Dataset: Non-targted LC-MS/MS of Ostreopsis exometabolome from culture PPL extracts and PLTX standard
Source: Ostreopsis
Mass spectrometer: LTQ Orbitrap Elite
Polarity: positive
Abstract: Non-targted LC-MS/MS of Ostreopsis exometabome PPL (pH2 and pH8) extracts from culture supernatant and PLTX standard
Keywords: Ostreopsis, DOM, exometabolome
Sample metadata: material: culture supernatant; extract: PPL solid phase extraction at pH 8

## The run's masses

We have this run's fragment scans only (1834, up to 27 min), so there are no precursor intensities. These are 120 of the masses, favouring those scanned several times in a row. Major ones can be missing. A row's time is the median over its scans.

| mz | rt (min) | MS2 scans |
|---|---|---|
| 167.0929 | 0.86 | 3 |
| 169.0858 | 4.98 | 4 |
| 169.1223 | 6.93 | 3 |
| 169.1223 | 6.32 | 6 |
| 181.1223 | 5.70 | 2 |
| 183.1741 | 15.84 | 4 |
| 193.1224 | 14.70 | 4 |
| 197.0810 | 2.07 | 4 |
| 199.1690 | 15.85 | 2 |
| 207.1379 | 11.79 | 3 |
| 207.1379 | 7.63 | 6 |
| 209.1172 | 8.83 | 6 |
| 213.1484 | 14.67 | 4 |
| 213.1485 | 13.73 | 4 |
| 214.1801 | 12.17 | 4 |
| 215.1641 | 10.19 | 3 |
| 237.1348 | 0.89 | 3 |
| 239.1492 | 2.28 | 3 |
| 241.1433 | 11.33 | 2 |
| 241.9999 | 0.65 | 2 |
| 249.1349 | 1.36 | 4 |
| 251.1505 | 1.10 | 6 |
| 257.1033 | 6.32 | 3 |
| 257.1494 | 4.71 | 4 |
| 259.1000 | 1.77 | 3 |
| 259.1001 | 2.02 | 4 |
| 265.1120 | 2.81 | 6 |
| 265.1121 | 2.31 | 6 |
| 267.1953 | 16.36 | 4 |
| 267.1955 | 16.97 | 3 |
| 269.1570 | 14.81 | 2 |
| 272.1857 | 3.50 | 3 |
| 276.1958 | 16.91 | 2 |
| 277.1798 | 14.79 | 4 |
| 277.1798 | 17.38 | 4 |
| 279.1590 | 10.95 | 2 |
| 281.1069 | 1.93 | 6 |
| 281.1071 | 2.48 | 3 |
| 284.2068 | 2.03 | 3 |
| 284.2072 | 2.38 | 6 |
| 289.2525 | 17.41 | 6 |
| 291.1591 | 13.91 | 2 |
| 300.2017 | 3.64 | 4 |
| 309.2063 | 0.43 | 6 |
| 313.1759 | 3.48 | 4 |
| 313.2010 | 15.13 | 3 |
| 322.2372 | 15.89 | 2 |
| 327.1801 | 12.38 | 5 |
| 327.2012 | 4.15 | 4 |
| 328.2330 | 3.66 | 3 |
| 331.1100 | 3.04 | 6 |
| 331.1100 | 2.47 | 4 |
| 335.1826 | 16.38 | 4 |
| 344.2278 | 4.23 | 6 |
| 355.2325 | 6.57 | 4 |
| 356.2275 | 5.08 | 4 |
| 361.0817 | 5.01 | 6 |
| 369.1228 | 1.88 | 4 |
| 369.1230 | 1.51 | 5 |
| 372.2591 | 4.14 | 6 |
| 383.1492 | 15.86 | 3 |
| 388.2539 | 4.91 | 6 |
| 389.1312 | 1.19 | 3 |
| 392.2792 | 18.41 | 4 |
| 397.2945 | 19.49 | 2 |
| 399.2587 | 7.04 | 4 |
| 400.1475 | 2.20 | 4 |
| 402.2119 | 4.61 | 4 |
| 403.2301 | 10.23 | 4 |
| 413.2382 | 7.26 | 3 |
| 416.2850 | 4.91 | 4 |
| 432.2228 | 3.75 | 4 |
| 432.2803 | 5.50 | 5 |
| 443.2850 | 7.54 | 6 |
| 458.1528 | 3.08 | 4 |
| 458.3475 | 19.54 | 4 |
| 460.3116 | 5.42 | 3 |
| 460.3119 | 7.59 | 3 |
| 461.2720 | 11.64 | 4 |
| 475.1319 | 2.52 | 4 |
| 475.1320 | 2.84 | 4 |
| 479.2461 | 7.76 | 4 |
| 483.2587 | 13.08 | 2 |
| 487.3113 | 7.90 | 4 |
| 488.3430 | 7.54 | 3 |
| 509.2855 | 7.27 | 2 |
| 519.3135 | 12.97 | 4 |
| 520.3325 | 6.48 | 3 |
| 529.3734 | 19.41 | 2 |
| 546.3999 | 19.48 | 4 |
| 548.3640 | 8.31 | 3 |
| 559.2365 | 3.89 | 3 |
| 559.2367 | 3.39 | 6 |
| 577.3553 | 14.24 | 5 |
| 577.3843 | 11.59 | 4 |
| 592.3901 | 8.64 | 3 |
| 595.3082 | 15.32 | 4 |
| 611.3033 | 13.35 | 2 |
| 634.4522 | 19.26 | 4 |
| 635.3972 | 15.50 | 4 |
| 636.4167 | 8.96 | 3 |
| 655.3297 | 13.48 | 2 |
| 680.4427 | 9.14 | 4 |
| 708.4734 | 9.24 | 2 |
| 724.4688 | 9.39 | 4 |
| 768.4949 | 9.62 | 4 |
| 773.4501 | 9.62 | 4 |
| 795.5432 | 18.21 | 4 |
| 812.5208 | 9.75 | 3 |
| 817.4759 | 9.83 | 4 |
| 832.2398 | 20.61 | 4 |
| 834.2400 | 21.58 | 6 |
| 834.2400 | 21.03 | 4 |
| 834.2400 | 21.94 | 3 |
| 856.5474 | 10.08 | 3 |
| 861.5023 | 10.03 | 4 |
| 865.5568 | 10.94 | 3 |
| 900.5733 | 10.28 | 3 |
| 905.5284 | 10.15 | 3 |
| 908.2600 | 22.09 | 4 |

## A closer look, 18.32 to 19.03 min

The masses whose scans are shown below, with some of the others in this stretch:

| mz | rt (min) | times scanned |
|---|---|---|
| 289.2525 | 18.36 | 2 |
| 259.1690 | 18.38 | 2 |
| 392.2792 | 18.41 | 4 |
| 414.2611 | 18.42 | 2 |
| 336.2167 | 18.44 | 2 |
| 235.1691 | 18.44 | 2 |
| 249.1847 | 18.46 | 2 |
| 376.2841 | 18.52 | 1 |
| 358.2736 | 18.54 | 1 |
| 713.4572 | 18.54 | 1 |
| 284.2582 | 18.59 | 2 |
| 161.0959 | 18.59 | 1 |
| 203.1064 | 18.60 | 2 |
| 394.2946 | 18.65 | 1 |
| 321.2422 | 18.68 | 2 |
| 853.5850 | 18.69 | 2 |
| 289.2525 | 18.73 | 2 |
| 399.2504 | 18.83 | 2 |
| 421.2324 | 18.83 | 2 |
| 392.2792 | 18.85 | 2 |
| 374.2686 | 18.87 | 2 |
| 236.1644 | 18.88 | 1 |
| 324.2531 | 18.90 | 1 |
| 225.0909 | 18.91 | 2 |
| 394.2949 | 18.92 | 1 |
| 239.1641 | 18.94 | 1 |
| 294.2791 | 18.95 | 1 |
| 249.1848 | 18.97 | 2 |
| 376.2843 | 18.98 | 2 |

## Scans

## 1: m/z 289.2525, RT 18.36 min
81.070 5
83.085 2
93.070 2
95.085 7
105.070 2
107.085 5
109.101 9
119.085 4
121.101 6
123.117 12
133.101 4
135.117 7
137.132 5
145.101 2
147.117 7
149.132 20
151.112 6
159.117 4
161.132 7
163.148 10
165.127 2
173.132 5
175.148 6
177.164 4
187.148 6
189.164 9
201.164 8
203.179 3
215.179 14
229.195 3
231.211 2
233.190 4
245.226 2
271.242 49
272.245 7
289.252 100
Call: The ion is C20H33O+. (p = 1.00) Class: Prenol lipids.

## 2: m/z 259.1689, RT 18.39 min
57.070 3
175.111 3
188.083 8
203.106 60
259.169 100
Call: The ion is C17H23O2+. (p = 0.99)

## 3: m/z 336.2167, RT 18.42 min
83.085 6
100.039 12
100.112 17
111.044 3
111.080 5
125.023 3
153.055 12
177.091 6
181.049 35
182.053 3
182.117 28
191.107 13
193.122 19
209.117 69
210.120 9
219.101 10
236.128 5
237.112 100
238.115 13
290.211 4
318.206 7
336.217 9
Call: C19H30NO4+; most likely C19H29NO4 as [M+H]+. No structure assigned. (p = 0.97)

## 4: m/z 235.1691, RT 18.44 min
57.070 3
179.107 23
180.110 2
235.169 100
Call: Best structure, with high confidence: 3,5-Ditert-butyl-4-hydroxybenzaldehyde, CC(C)(C)c1cc(C=O)cc(C(C)(C)C)c1O (C15H22O2, [M+H]+). (p = 0.91).
Ranked candidates for C15H22O2 [M+H]+:
3,5-Ditert-butyl-4-hydroxybenzaldehyde, CC(C)(C)c1cc(C=O)cc(C(C)(C)C)c1O 0.91
3,5-Di-tert-butylsalicylaldehyde, CC(C)(C)c1cc(C=O)c(O)c(C(C)(C)C)c1 0.05
not listed 0.04

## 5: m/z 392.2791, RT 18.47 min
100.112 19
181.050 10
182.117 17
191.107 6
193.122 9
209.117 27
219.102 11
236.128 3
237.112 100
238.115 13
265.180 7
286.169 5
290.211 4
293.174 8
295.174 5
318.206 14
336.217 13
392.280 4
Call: The ion is C23H38NO4+. (p = 0.96)

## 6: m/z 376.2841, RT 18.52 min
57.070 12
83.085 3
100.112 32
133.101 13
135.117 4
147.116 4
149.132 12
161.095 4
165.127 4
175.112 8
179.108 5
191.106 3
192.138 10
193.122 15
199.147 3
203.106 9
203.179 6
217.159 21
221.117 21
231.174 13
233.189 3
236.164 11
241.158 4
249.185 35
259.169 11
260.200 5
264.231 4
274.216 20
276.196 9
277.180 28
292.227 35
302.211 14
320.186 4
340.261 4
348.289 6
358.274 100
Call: The ion is C23H38NO3+. (p = 0.99)

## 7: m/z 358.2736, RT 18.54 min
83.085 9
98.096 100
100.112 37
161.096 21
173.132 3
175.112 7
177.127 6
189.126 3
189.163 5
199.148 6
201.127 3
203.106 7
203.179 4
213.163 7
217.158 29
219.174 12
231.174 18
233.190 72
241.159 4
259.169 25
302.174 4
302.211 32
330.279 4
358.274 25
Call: The ion is C23H36NO2+. (p = 0.94)

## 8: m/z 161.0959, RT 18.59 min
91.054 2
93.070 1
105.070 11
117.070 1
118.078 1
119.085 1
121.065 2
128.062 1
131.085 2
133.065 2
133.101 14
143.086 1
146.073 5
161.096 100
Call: The ion is C11H13O+. (p = 1.00)

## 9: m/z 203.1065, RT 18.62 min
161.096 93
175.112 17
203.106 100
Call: The ion is C13H15O2+. (p = 1.00)

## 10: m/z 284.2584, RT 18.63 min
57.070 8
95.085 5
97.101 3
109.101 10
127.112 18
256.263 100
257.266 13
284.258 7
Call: The ion is C17H34NO2+. (p = 0.99)

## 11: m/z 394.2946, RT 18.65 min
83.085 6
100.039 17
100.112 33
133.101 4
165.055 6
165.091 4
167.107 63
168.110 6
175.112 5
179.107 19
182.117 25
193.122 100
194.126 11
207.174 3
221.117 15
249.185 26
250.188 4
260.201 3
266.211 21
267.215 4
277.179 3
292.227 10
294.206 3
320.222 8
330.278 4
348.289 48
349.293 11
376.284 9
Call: The ion is C23H40NO4+. (p = 1.00)

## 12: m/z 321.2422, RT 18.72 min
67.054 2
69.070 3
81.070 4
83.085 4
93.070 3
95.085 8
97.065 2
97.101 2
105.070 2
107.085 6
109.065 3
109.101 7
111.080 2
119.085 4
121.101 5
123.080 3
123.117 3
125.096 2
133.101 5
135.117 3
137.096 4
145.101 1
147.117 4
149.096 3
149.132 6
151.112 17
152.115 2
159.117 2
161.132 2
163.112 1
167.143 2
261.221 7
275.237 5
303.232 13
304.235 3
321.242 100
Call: The ion is C20H33O3+. (p = 1.00)

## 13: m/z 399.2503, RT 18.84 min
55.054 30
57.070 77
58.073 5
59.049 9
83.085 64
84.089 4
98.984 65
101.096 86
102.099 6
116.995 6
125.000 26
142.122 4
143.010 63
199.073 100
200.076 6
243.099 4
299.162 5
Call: [M+H]+ of Tri(butoxyethyl)phosphate (C18H39O7P); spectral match. O=P(OCCOCCCC)(OCCOCCCC)OCCOCCCC

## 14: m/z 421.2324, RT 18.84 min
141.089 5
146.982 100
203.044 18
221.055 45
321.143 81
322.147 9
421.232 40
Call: Appears at about the same time as scan 13, and together they fit one molecule, C18H39O7P, as [M+H]+ there and [M+Na]+ here. So this ion is probably C18H39NaO7P+.
Ranked candidates for C18H39O7P [M+Na]+:
Tri(butoxyethyl)phosphate, CCCCOCCOP(=O)(OCCOCCCC)OCCOCCCC 0.17
not listed 0.83

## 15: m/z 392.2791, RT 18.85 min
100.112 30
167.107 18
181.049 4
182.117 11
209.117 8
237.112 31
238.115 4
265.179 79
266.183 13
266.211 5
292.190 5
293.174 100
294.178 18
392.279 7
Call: C23H38NO4+; most likely C23H37NO4 as [M+H]+. No structure assigned. (p = 0.94)

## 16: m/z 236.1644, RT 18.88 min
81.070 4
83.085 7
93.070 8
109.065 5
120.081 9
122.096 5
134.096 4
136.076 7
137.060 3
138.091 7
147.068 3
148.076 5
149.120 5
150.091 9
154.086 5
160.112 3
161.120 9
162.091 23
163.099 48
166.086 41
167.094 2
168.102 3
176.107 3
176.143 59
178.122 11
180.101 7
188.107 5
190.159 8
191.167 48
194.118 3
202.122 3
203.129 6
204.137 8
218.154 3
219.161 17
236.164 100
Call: C14H22NO2+; most likely C14H21NO2 as [M+H]+. No structure assigned. (p = 0.94)

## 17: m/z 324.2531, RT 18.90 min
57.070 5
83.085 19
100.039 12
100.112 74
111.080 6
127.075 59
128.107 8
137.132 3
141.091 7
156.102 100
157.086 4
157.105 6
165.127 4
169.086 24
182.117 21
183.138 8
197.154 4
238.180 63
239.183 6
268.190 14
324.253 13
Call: C19H34NO3+; most likely C19H33NO3 as [M+H]+. No structure assigned. (p = 0.95)

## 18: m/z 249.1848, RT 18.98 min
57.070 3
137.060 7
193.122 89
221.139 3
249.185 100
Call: Likely 3',5'-Bis(tert-butyl)-4'-hydroxyacetophenone, CC(=O)c1cc(C(C)(C)C)c(O)c(C(C)(C)C)c1 (C16H24O2, [M+H]+). (p = 0.85).
Ranked candidates for C16H24O2 [M+H]+:
3',5'-Bis(tert-butyl)-4'-hydroxyacetophenone, CC(=O)c1cc(C(C)(C)C)c(O)c(C(C)(C)C)c1 0.85
1-(3,5-dibutyl-4-hydroxyphenyl)ethanone, CCCCc1cc(C(C)=O)cc(CCCC)c1O 0.04
not listed 0.11

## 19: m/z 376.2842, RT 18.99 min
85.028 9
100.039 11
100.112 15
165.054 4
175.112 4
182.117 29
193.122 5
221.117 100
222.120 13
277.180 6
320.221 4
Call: The ion is C23H38NO3+. (p = 0.97)

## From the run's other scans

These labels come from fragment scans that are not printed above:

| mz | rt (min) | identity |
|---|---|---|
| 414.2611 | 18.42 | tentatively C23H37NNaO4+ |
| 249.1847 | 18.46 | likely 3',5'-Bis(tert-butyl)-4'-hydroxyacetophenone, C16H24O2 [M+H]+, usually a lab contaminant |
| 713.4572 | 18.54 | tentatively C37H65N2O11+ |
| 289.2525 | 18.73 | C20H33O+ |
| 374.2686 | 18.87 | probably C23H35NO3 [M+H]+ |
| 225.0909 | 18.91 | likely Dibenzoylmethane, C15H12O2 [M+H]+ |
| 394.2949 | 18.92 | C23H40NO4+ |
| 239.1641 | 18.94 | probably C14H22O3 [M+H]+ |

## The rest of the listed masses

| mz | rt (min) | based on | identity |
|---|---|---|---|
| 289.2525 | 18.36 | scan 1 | C20H33O+ |
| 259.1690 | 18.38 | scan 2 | C17H23O2+ |
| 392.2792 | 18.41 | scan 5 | C23H38NO4+ |
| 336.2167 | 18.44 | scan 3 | probably C19H29NO4 [M+H]+ |
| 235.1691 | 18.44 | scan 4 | 3,5-Ditert-butyl-4-hydroxybenzaldehyde, C15H22O2 [M+H]+, usually a lab contaminant |
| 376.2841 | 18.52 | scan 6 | C23H38NO3+ |
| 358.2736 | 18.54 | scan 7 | C23H36NO2+ |
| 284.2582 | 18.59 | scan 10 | C17H34NO2+ |
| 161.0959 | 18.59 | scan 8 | C11H13O+ |
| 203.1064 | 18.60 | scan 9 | C13H15O2+ |
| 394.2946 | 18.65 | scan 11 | C23H40NO4+ |
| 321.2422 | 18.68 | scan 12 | C20H33O3+ |
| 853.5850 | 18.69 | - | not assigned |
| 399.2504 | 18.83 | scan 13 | putatively Tri(butoxyethyl)phosphate, C18H39O7P [M+H]+, usually a lab contaminant |
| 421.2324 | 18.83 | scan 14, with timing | probably [M+Na]+ of the molecule that gives 399.2504 (putatively Tri(butoxyethyl)phosphate), usually a lab contaminant |
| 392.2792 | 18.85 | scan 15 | probably C23H37NO4 [M+H]+ |
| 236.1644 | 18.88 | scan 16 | probably C14H21NO2 [M+H]+ |
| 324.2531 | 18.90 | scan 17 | probably C19H33NO3 [M+H]+ |
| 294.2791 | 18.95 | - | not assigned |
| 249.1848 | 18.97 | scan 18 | likely 3',5'-Bis(tert-butyl)-4'-hydroxyacetophenone, C16H24O2 [M+H]+, usually a lab contaminant |
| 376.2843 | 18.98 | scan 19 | C23H38NO3+ |

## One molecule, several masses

- At 18.83 min, 2 masses probably come from one molecule, putatively Tri(butoxyethyl)phosphate (C18H39O7P), usually a lab contaminant: 399.2504 [M+H]+ and 421.2324 [M+Na]+.